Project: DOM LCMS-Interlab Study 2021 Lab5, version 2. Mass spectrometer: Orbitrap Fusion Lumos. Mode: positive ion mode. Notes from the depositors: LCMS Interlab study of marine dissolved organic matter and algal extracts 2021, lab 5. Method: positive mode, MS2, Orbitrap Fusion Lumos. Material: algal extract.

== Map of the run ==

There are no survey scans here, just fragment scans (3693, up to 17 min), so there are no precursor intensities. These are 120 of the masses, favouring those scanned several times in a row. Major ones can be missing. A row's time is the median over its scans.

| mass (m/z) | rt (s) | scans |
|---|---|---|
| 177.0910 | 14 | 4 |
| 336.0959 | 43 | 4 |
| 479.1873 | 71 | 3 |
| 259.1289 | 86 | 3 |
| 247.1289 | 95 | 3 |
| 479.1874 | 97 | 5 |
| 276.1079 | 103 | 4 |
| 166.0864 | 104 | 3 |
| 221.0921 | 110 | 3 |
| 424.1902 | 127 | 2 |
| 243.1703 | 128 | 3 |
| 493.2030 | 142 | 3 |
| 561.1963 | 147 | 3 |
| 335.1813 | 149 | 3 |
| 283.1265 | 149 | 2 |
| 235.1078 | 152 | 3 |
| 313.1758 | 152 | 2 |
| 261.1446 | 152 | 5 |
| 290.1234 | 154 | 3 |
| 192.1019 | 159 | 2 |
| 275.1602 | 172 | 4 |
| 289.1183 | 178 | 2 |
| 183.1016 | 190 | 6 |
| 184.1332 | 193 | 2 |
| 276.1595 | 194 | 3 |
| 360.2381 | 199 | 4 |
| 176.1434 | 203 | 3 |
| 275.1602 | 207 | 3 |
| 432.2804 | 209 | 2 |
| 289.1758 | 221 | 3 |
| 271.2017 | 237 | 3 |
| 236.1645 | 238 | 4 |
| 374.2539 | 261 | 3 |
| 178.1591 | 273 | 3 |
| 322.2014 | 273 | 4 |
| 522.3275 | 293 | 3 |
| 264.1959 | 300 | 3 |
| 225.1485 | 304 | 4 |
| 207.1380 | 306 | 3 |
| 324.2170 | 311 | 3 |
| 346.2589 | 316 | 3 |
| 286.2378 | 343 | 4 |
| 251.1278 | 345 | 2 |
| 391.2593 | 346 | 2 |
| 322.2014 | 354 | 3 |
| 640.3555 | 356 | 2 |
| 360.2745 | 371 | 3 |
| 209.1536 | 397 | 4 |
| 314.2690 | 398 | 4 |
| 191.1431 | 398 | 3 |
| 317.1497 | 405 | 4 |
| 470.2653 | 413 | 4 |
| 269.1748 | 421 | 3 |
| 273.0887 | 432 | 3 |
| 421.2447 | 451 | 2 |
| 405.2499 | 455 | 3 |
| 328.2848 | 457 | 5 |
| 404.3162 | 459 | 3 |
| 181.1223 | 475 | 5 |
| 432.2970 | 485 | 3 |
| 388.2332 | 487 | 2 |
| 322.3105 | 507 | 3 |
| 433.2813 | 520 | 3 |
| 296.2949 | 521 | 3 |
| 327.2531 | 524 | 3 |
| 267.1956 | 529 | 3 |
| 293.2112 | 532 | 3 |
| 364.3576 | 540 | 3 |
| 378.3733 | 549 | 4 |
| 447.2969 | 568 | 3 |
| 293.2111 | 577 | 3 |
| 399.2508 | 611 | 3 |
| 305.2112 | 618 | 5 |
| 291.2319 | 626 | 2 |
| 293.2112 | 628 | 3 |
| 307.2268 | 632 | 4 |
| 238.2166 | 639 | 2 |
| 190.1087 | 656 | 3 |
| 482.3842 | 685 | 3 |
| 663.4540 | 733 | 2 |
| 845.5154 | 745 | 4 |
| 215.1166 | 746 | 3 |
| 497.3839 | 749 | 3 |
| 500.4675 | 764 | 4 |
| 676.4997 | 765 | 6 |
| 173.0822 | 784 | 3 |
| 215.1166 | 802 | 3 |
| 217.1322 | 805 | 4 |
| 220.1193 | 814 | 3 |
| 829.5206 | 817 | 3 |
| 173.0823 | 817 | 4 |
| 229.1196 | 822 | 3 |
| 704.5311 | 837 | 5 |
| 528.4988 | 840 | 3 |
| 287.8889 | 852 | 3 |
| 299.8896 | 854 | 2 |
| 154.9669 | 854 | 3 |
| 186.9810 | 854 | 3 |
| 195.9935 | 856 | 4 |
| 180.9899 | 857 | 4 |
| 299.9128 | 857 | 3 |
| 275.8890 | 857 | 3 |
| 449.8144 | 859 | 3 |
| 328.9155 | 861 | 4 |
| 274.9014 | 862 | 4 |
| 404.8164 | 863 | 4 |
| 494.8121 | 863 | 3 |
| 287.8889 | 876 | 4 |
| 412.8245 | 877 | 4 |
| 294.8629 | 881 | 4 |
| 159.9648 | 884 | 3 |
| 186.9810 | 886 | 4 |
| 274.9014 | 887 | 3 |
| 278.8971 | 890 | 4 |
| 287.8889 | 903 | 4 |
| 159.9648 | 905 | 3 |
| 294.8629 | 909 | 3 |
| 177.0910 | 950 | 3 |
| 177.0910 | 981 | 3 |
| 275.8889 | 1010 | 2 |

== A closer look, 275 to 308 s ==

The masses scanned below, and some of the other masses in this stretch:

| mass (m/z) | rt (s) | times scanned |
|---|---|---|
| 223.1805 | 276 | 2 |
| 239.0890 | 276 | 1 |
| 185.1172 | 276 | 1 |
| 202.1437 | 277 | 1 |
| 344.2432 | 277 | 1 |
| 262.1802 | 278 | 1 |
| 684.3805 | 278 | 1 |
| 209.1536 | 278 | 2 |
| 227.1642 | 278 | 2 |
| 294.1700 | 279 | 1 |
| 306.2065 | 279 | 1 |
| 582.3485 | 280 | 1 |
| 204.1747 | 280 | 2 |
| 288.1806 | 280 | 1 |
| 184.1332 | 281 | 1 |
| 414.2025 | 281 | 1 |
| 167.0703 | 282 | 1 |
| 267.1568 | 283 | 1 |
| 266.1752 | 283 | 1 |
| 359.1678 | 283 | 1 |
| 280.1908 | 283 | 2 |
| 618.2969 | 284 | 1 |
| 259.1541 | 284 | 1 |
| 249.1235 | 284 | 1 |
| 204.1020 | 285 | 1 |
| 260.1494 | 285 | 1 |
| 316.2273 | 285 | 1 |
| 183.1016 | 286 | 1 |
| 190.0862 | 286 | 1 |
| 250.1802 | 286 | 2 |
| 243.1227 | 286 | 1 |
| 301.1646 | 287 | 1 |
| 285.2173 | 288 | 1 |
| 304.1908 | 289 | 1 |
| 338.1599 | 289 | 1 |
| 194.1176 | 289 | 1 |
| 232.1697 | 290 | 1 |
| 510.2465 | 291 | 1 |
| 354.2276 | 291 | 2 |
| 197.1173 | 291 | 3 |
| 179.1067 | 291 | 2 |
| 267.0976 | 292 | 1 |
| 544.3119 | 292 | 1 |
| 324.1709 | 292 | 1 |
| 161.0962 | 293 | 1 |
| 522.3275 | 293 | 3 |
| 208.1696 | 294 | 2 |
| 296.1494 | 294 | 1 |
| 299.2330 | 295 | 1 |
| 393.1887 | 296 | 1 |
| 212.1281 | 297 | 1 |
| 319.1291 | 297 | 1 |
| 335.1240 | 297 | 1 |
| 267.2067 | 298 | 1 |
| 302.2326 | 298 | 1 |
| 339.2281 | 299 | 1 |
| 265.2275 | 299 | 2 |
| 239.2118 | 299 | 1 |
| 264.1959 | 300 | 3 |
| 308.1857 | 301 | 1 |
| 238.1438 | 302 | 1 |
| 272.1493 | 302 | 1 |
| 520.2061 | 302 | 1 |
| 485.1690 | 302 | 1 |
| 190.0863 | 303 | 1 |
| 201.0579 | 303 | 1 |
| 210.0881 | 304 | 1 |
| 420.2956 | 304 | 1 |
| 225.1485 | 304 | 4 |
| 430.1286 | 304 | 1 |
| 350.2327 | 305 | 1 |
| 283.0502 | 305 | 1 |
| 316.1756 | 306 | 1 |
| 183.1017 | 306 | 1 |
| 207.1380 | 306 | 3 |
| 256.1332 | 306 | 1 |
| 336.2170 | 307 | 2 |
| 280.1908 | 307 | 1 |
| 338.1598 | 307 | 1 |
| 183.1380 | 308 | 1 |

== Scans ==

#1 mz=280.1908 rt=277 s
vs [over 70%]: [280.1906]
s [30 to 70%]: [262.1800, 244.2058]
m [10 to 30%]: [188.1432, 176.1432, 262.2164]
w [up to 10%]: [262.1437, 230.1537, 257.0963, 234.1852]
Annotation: The ion is C16H26NO3+.
Possible structures for C16H25NO3 [M+H]+ (probability):
  CC1CC(O)C23CCCN4CCCC42C(=O)CC3C1O: 0.05
  Serratine, CC1(O)CC(O)C23CCCN4CCCC42C(=O)CC3C1: 0.04
  CC1CC2(O)N3CCCC(C3)CC23CC(=O)CC3C1O: 0.04
  CC1CC23C4CCCN2CCCC3(O)C(CC4=O)C1O: 0.04
  none of these: 0.83
Peak formulas, by exact mass:
  176.1432 C12H18N+
  188.1432 C13H18N+ (loss of C3H8O3)
  230.1537 C15H20NO+
  234.1852 C15H24NO+ (loss of CH2O2)
  262.1800 C16H24NO2+ (loss of H2O)
  280.1906 precursor

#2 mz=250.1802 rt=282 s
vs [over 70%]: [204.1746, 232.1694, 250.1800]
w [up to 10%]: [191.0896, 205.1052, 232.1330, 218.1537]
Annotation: Likely formula C15H23NO2 ([M+H]+, ion C15H24NO2+).
Possible structures for C15H23NO2 [M+H]+ (probability):
  10-pyridin-3-yldecanoic acid, O=C(O)CCCCCCCCCc1cccnc1: 0.08
  10-pyridin-2-yldecanoic acid, O=C(O)CCCCCCCCCc1ccccn1: 0.04
  none of these: 0.88
Peak formulas, by exact mass:
  204.1746 C14H22N+ (loss of CH2O2)
  232.1694 C15H22NO+ (loss of H2O)
  250.1800 precursor

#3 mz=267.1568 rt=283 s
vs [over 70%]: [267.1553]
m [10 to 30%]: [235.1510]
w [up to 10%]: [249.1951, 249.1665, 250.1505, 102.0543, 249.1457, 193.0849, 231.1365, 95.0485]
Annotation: Tentative composition C13H24NaO4+. The call may need more than this one scan.

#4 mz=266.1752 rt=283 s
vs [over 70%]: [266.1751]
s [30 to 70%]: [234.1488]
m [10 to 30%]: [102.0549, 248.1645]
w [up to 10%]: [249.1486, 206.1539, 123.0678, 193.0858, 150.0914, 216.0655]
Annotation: The ion is C15H24NO3+.
Peak formulas, by exact mass:
  102.0549 C4H8NO2+
  123.0678 C7H9NO+•
  150.0914 C9H12NO+
  193.0858 C11H13O3+ (loss of C4H11N)
  206.1539 C13H20NO+ (loss of C2H4O2)
  234.1488 C14H20NO2+ (loss of CH4O)
  248.1645 C15H22NO2+ (loss of H2O)
  249.1486 C15H21O3+ (loss of NH3)
  266.1751 precursor

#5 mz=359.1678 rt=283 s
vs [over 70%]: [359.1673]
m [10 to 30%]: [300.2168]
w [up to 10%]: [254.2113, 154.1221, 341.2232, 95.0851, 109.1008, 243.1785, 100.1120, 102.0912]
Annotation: By mass alone: 154.1221 C9H16NO+, 109.1008 C8H13+, 102.0912 C5H12NO+, 100.1120 C6H14N+, 95.0851 C7H11+.

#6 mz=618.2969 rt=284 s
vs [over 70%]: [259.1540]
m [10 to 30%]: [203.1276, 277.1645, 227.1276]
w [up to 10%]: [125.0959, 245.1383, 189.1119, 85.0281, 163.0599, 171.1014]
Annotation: Likely formula C25H44O16 ([M+NH4]+, ion C25H48NO16+). Likely class: Glycerolipids.
Possible structures for C25H44O16 [M+NH4]+ (probability):
  COC(=O)CCCCCCCC(=O)OCC(COC1OC(CO)C(O)C(O)C1O)OC1OC(CO)C(O)C(O)C1O (in silico): 0.09
  COC(=O)CCCCCCCC(=O)OCC(O)COC1OC(COC2OC(CO)C(O)C(O)C2O)C(O)C(O)C1O (in silico): 0.03
  none of these: 0.88
Peak formulas, by exact mass:
  125.0959 C8H13O+
  189.1119 C9H17O4+
  203.1276 C10H19O4+
  227.1276 C12H19O4+
  245.1383 C12H21O5+
  259.1540 C13H23O5+
  277.1645 C13H25O6+

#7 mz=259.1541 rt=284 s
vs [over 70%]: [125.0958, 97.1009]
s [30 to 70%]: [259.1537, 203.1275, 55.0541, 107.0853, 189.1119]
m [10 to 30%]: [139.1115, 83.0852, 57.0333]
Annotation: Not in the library, but it fragments like Diethyl 2-methyl-3-oxosuccinate (CCOC(=O)C(=O)C(C)C(=O)OCC) offset by +56.0626 = +C4H8. That gives C13H22O5 ([M+H]+). Treat the relationship as a lead only.
Peak formulas, by exact mass:
  55.0541 C4H7+
  57.0333 C3H5O+
  83.0852 C6H11+
  97.1009 C7H13+
  107.0853 C8H11+
  125.0958 C8H13O+
  203.1275 C10H19O4+ (loss of C3H4O)
  259.1537 precursor

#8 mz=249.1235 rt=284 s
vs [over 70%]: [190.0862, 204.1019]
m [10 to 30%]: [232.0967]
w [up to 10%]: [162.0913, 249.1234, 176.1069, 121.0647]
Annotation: Likely formula C13H16N2O3 ([M+H]+, ion C13H17N2O3+).
Possible structures for C13H16N2O3 [M+H]+ (probability):
  2-(5-methoxy-1,3-dimethyl-2-oxoindol-3-yl)acetamide, COc1ccc2c(c1)C(C)(CC(N)=O)C(=O)N2C: 0.30
  none of these: 0.70
Peak formulas, by exact mass:
  162.0913 C10H12NO+ (loss of C3H5NO2)
  190.0862 C11H12NO2+ (loss of C2H5NO)
  204.1019 C12H14NO2+ (loss of CH3NO)
  232.0967 C13H14NO3+ (loss of NH3)
  249.1234 precursor

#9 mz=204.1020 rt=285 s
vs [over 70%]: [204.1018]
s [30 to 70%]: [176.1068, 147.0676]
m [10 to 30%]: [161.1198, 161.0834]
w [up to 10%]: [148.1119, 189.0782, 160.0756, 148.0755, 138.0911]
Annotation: The ion is C12H14NO2+.
Peak formulas, by exact mass:
  138.0911 C8H12NO+ (loss of C4H2O)
  147.0676 C9H9NO+•
  148.0755 C9H10NO+ (loss of C3H4O)
  148.1119 C10H14N+ (loss of C2O2)
  160.0756 C10H10NO+ (loss of C2H4O)
  161.0834 C10H11NO+•
  176.1068 C11H14NO+ (loss of CO)
  189.0782 C11H11NO2+•
  204.1018 precursor

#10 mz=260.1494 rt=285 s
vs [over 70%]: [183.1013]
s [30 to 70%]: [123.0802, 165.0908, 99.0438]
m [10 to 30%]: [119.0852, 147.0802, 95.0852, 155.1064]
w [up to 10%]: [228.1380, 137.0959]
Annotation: The ion is C12H22NO5+.
Peak formulas, by exact mass:
  95.0852 C7H11+
  99.0438 C5H7O2+
  119.0852 C9H11+
  123.0802 C8H11O+
  137.0959 C9H13O+
  147.0802 C10H11O+
  155.1064 C9H15O2+
  165.0908 C10H13O2+
  183.1013 C10H15O3+ (loss of C2H7NO2)

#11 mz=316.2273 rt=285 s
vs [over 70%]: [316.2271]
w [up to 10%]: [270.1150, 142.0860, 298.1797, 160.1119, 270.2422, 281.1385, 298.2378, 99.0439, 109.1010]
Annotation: Tentative composition C20H30NO2+.
Peak formulas, by exact mass:
  99.0439 C5H7O2+
  109.1010 C8H13+
  142.0860 C7H12NO2+
  160.1119 C11H14N+
  316.2271 precursor

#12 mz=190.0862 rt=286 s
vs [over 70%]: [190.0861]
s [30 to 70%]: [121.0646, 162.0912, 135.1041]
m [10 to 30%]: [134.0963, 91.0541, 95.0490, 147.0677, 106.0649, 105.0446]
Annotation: The ion is C11H12NO2+.
Peak formulas, by exact mass:
  91.0541 C7H7+ (loss of C4H5NO2)
  95.0490 C6H7O+ (loss of C5H5NO)
  106.0649 C7H8N+ (loss of C4H4O2)
  121.0646 C8H9O+ (loss of C3H3NO)
  134.0963 C9H12N+ (loss of C2O2)
  147.0677 C9H9NO+•
  162.0912 C10H12NO+ (loss of CO)
  190.0861 precursor

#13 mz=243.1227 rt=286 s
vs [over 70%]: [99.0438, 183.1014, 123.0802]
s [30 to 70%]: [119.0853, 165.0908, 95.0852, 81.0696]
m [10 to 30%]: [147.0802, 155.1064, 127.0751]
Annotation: Precursor loses C2H4O2 to 183.1014, C6H10O5 to 81.0696. By mass alone: 165.0908 C10H13O2+, 155.1064 C9H15O2+, 127.0751 C7H11O2+, 123.0802 C8H11O+, 119.0853 C9H11+, 99.0438 C5H7O2+, 95.0852 C7H11+, 81.0696 C6H9+.

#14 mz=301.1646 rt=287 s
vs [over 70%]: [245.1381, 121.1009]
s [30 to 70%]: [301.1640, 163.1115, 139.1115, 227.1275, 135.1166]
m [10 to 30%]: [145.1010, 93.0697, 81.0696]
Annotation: The ion is C15H25O6+.
Peak formulas, by exact mass:
  81.0696 C6H9+
  93.0697 C7H9+
  121.1009 C9H13+
  135.1166 C10H15+
  139.1115 C9H15O+
  145.1010 C11H13+
  163.1115 C11H15O+
  227.1275 C12H19O4+ (loss of C3H6O2)
  245.1381 C12H21O5+ (loss of C3H4O)
  301.1640 precursor

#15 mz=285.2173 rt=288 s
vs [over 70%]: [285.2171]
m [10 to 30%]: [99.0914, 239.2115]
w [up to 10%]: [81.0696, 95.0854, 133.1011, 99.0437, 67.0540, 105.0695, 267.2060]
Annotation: Likely formula C15H28N2O3 ([M+H]+, ion C15H29N2O3+).
Peak formulas, by exact mass:
  81.0696 C6H9+
  99.0914 C5H11N2+
  239.2115 C14H27N2O+ (loss of CH2O2)
  285.2171 precursor

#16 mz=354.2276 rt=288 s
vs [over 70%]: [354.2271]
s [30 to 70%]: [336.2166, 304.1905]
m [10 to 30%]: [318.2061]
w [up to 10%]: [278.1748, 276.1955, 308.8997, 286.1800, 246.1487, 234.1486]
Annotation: Likely formula C19H31NO5 ([M+H]+, ion C19H32NO5+).
Peak formulas, by exact mass:
  234.1486 C14H20NO2+
  276.1955 C17H26NO2+ (loss of C2H6O3)
  278.1748 C16H24NO3+ (loss of C3H8O2)
  286.1800 C18H24NO2+
  304.1905 C18H26NO3+
  318.2061 C19H28NO3+ (loss of 2 H2O)
  336.2166 C19H30NO4+ (loss of H2O)
  354.2271 precursor

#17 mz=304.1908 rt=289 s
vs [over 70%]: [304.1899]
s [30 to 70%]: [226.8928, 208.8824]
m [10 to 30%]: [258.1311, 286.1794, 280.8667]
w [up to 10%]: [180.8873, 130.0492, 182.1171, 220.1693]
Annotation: The ion is C18H26NO3+. Another ion of the same compound would help confirm this.

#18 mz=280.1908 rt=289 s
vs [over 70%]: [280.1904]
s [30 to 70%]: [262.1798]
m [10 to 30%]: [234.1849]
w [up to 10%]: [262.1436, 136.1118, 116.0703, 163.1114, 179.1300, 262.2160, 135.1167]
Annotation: Likely formula C16H25NO3 ([M+H]+, ion C16H26NO3+).
Peak formulas, by exact mass:
  116.0703 C5H10NO2+
  135.1167 C10H15+
  136.1118 C9H14N+
  163.1114 C11H15O+
  234.1849 C15H24NO+ (loss of CH2O2)
  262.1798 C16H24NO2+ (loss of H2O)
  280.1904 precursor

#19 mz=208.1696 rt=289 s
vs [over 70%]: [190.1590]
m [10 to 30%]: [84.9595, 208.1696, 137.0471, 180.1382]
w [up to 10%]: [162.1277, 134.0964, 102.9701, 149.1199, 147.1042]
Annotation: Likely formula C13H21NO ([M+H]+, ion C13H22NO+).
Possible structures for C13H21NO [M+H]+ (probability):
  2-(pentan-2-ylamino)-1-phenylethanol, CCCC(C)NCC(O)c1ccccc1: 0.06
  2-(pentylamino)-1-phenylethanol, CCCCCNCC(O)c1ccccc1: 0.03
  2-(3-methylbutylamino)-1-phenylethanol, CC(C)CCNCC(O)c1ccccc1: 0.03
  none of these: 0.88
Peak formulas, by exact mass:
  134.0964 C9H12N+ (loss of C4H10O)
  162.1277 C11H16N+ (loss of C2H6O)
  180.1382 C11H18NO+ (loss of C2H4)
  190.1590 C13H20N+ (loss of H2O)
  208.1696 precursor

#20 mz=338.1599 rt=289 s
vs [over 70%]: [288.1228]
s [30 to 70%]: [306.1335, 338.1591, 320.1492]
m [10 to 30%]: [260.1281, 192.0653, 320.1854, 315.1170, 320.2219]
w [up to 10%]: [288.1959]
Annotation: The ion is C17H24NO6+.
Peak formulas, by exact mass:
  192.0653 C10H10NO3+
  260.1281 C15H18NO3+ (loss of C2H6O3)
  288.1228 C16H18NO4+
  306.1335 C16H20NO5+ (loss of CH4O)
  320.1492 C17H22NO5+ (loss of H2O)
  338.1591 precursor

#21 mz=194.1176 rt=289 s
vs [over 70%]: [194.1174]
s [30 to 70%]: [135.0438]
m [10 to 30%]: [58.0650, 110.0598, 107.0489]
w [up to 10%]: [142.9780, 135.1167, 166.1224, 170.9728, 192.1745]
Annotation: The ion is C11H16NO2+.
Peak formulas, by exact mass:
  58.0650 C3H8N+
  107.0489 C7H7O+ (loss of C4H9NO)
  110.0598 C6H8NO+ (loss of C5H8O)
  135.0438 C8H7O2+ (loss of C3H9N)
  135.1167 C10H15+ (loss of CHNO2)
  166.1224 C10H16NO+ (loss of CO)
  194.1174 precursor

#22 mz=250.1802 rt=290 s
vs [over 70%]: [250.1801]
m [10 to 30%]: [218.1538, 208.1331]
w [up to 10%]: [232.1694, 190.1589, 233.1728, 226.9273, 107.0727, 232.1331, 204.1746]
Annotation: Likely formula C15H23NO2 ([M+H]+, ion C15H24NO2+).
Peak formulas, by exact mass:
  190.1589 C13H20N+ (loss of C2H4O2)
  204.1746 C14H22N+ (loss of CH2O2)
  208.1331 C12H18NO2+ (loss of C3H6)
  218.1538 C14H20NO+ (loss of CH4O)
  232.1694 C15H22NO+ (loss of H2O)
  250.1801 precursor

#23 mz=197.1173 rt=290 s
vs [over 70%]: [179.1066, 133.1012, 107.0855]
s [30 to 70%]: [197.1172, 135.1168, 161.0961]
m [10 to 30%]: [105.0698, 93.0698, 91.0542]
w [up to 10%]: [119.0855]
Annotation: Putatively Loliolide (C11H16O3, [M+H]+): C1C(O)CC2(C)OC(=O)C=C2C1(C)C. Belongs to Organoheterocyclic compounds / Benzofurans.
Peak formulas, by exact mass:
  91.0542 C7H7+
  93.0698 C7H9+
  105.0698 C8H9+ (loss of C3H8O3)
  107.0855 C8H11+ (loss of C3H6O3)
  119.0855 C9H11+ (loss of C2H6O3)
  133.1012 C10H13+ (loss of CH2O2 + H2O)
  135.1168 C10H15+ (loss of CH2O3)
  161.0961 C11H13O+ (loss of 2 H2O)
  179.1066 C11H15O2+ (loss of H2O)
  197.1172 precursor

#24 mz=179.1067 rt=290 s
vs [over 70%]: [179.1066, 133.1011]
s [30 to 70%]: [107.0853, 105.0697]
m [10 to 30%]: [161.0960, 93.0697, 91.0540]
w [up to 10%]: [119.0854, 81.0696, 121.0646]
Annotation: The ion is C11H15O2+.
Peak formulas, by exact mass:
  81.0696 C6H9+ (loss of C5H6O2)
  91.0540 C7H7+ (loss of C4H8O2)
  93.0697 C7H9+ (loss of C4H6O2)
  105.0697 C8H9+ (loss of C3H6O2)
  107.0853 C8H11+ (loss of C3H4O2)
  119.0854 C9H11+ (loss of C2H4O2)
  121.0646 C8H9O+ (loss of C3H6O)
  133.1011 C10H13+ (loss of CH2O2)
  161.0960 C11H13O+ (loss of H2O)
  179.1066 precursor

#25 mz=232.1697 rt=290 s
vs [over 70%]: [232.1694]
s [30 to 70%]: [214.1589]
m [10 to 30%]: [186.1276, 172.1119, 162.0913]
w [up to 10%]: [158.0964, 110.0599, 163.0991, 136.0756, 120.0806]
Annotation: The ion is C15H22NO+.
Peak formulas, by exact mass:
  110.0599 C6H8NO+
  120.0806 C8H10N+
  136.0756 C8H10NO+ (loss of C7H12)
  158.0964 C11H12N+ (loss of C4H10O)
  162.0913 C10H12NO+ (loss of C5H10)
  163.0991 C10H13NO+•
  172.1119 C12H14N+ (loss of C3H8O)
  186.1276 C13H16N+ (loss of C2H6O)
  214.1589 C15H20N+ (loss of H2O)
  232.1694 precursor

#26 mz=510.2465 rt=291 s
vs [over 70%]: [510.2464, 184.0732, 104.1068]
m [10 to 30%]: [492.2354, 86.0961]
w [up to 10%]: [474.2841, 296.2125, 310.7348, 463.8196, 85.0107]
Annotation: Best formula C27H37NO7 as [M+Na]+; not identified further.
Peak formulas, by exact mass:
  86.0961 C5H12N+
  104.1068 C5H14NO+
  492.2354 C27H35NNaO6+ (loss of H2O)
  510.2464 precursor

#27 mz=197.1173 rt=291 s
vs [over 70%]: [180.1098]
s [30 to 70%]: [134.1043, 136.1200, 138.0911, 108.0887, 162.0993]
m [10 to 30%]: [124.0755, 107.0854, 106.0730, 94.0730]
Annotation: Tentative composition C11H17O3+. Another ion of the same compound would help confirm this. Some main peaks are unassigned, so the spectrum may be mixed.

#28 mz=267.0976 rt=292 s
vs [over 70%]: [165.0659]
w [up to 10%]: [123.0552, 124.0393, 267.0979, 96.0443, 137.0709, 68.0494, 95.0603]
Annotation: Tentative composition C12H15N2O5+.
Peak formulas, by exact mass:
  123.0552 C6H7N2O+
  124.0393 C6H6NO2+
  165.0659 C8H9N2O2+
  267.0979 precursor

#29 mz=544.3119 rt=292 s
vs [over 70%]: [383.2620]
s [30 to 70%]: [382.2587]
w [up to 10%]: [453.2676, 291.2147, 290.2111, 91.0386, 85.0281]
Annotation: Likely formula C27H45NO10 ([M+H]+, ion C27H46NO10+).
Peak formulas, by exact mass:
  382.2587 C21H36NO5+
  383.2620 C18H39O8+
  453.2676 C21H41O10+ (loss of C6H5N)

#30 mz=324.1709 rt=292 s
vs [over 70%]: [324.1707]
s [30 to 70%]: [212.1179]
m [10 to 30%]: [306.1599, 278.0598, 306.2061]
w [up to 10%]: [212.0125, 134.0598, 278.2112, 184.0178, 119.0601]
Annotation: Likely formula C19H21N3O2 ([M+H]+, ion C19H22N3O2+).
Peak formulas, by exact mass:
  119.0601 C7H7N2+
  134.0598 C8H8NO+
  212.1179 C13H14N3+
  306.1599 C19H20N3O+ (loss of H2O)
  324.1707 precursor

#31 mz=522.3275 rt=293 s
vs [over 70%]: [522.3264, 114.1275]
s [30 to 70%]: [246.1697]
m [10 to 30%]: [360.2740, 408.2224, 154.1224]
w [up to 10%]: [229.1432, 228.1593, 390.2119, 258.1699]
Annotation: Tentative composition C25H48NO10+.
Peak formulas, by exact mass:
  114.1275 C7H16N+
  154.1224 C9H16NO+
  228.1593 C12H22NO3+
  229.1432 C12H21O4+
  246.1697 C12H24NO4+
  360.2740 C19H38NO5+
  408.2224 C18H34NO9+
  522.3264 precursor

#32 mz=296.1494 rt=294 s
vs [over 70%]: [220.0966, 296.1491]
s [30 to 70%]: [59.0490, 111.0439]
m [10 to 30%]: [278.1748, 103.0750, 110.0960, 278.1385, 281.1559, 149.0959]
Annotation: The ion is C15H22NO5+.
Peak formulas, by exact mass:
  59.0490 C3H7O+
  103.0750 C5H11O2+
  110.0960 C7H12N+
  111.0439 C6H7O2+
  149.0959 C10H13O+
  220.0966 C12H14NO3+ (loss of C3H8O2)
  278.1385 C15H20NO4+ (loss of H2O)
  296.1491 precursor

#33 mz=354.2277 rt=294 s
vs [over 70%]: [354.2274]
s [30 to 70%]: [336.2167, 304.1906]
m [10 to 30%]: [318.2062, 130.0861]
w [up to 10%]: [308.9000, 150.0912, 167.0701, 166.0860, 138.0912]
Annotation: Likely formula C19H31NO5 ([M+H]+, ion C19H32NO5+).
Peak formulas, by exact mass:
  130.0861 C6H12NO2+
  138.0912 C8H12NO+
  150.0912 C9H12NO+
  166.0860 C9H12NO2+
  167.0701 C9H11O3+
  304.1906 C18H26NO3+
  318.2062 C19H28NO3+ (loss of 2 H2O)
  336.2167 C19H30NO4+ (loss of H2O)
  354.2274 precursor

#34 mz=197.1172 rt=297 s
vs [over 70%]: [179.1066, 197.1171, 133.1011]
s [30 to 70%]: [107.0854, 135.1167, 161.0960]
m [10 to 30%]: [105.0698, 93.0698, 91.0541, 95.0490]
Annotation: Level 2: Loliolide | C11H16O3 | [M+H]+ | CC1(C)CC(O)CC2(C)OC(=O)C=C12. Belongs to Organoheterocyclic compounds / Benzofurans.
Peak formulas, by exact mass:
  91.0541 C7H7+
  93.0698 C7H9+
  95.0490 C6H7O+
  105.0698 C8H9+ (loss of C3H8O3)
  107.0854 C8H11+ (loss of C3H6O3)
  133.1011 C10H13+ (loss of CH2O2 + H2O)
  135.1167 C10H15+ (loss of CH2O3)
  161.0960 C11H13O+ (loss of 2 H2O)
  179.1066 C11H15O2+ (loss of H2O)
  197.1171 precursor

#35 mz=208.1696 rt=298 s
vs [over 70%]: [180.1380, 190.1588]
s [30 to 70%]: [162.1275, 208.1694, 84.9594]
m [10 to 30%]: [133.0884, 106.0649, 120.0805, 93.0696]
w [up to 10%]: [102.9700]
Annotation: Likely formula C13H21NO ([M+H]+, ion C13H22NO+).
Peak formulas, by exact mass:
  93.0696 C7H9+
  106.0649 C7H8N+
  120.0805 C8H10N+ (loss of C5H12O)
  162.1275 C11H16N+ (loss of C2H6O)
  180.1380 C11H18NO+ (loss of C2H4)
  190.1588 C13H20N+ (loss of H2O)
  208.1694 precursor

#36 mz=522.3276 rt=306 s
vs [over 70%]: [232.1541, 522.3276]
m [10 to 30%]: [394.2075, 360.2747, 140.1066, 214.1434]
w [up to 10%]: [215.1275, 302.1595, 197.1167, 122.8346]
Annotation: Likely formula C25H47NO10 ([M+H]+, ion C25H48NO10+). Likely class: Fatty Acyls.
Peak formulas, by exact mass:
  140.1066 C8H14NO+
  214.1434 C11H20NO3+
  215.1275 C11H19O4+
  232.1541 C11H22NO4+
  302.1595 C14H24NO6+
  360.2747 C19H38NO5+
  522.3276 precursor

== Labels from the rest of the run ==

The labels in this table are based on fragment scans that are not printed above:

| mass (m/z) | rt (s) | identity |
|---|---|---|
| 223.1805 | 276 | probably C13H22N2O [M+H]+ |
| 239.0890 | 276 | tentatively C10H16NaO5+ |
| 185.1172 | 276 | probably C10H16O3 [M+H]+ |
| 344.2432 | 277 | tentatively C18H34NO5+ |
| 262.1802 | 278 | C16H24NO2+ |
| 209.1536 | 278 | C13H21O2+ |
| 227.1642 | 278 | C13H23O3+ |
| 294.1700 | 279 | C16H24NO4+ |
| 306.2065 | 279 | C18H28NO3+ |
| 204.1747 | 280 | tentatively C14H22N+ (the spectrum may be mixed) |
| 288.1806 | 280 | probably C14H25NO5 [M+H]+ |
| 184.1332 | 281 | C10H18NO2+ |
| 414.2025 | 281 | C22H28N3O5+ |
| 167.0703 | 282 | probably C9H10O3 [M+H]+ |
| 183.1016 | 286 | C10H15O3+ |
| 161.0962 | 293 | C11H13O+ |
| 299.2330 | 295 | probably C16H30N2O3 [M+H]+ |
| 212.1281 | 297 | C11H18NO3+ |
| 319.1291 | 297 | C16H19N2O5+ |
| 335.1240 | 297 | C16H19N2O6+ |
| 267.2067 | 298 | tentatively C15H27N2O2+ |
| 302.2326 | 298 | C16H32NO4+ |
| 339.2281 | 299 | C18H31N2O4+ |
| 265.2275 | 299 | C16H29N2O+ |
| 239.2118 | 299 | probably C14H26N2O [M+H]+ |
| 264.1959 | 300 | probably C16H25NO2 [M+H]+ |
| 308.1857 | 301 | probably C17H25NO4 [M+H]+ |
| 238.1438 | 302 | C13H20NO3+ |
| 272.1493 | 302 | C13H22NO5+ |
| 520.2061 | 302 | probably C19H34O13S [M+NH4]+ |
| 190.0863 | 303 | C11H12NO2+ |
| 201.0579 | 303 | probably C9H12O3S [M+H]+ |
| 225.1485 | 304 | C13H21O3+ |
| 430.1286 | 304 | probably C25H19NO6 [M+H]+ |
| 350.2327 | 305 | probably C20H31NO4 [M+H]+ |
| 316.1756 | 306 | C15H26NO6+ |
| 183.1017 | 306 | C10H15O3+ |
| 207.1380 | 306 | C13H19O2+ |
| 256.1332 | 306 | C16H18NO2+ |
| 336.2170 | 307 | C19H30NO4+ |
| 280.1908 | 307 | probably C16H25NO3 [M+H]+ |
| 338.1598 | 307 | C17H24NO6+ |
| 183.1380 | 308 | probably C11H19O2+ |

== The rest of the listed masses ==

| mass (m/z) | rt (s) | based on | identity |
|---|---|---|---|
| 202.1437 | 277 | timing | probably [M+NH4]+ of the molecule that gives 185.1172 (C10H16O3) |
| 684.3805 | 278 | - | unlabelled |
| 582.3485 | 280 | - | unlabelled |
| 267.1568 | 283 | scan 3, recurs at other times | tentatively C13H24NaO4+ (perhaps background, or a peak's tail) |
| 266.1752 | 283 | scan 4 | C15H24NO3+ |
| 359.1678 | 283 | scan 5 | unlabelled |
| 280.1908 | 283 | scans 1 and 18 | probably C16H25NO3 [M+H]+ |
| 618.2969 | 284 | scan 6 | probably C25H44O16 [M+NH4]+ |
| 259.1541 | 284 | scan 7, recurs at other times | probably C13H22O5 [M+H]+ (perhaps background, or a peak's tail) |
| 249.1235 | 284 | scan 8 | probably C13H16N2O3 [M+H]+ |
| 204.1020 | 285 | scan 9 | C12H14NO2+ |
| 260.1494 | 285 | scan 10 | C12H22NO5+ |
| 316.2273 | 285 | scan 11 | tentatively C20H30NO2+ |
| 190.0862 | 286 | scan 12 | C11H12NO2+ |
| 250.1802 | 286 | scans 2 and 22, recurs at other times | probably C15H23NO2 [M+H]+ (perhaps background, or a peak's tail) |
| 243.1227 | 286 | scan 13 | unlabelled |
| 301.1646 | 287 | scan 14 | C15H25O6+ |
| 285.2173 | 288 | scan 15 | probably C15H28N2O3 [M+H]+ |
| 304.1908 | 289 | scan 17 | probably C18H26NO3+ |
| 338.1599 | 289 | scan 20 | C17H24NO6+ |
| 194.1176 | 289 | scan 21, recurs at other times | C11H16NO2+ (perhaps background, or a peak's tail) |
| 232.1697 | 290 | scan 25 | C15H22NO+ |
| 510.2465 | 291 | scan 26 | probably C27H37NO7 [M+Na]+ |
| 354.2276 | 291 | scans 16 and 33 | probably C19H31NO5 [M+H]+ |
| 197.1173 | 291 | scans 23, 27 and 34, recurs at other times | putatively Loliolide, C11H16O3 [M+H]+ (perhaps background, or a peak's tail) |
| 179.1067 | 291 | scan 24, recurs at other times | C11H15O2+ (perhaps background, or a peak's tail) |
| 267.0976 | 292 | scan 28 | tentatively C12H15N2O5+ |
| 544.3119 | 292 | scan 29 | probably C27H45NO10 [M+H]+ |
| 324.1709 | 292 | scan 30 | probably C19H21N3O2 [M+H]+ |
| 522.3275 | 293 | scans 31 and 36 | probably C25H47NO10 [M+H]+ |
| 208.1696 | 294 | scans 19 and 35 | probably C13H21NO [M+H]+ |
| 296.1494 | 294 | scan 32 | C15H22NO5+ |
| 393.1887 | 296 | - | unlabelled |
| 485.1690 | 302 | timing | probably [M+H-H2O]+ of the molecule that gives 520.2061 (C19H34O13S) |
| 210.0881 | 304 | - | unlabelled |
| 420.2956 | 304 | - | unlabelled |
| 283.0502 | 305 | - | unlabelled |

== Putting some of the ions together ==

- At 276 s, 2 masses probably come from one molecule, C10H16O3: 185.1172 [M+H]+ and 202.1437 [M+NH4]+.
- At 302 s, 2 masses probably come from one molecule, C19H34O13S: 520.2061 [M+NH4]+ and 485.1690 [M+H-H2O]+.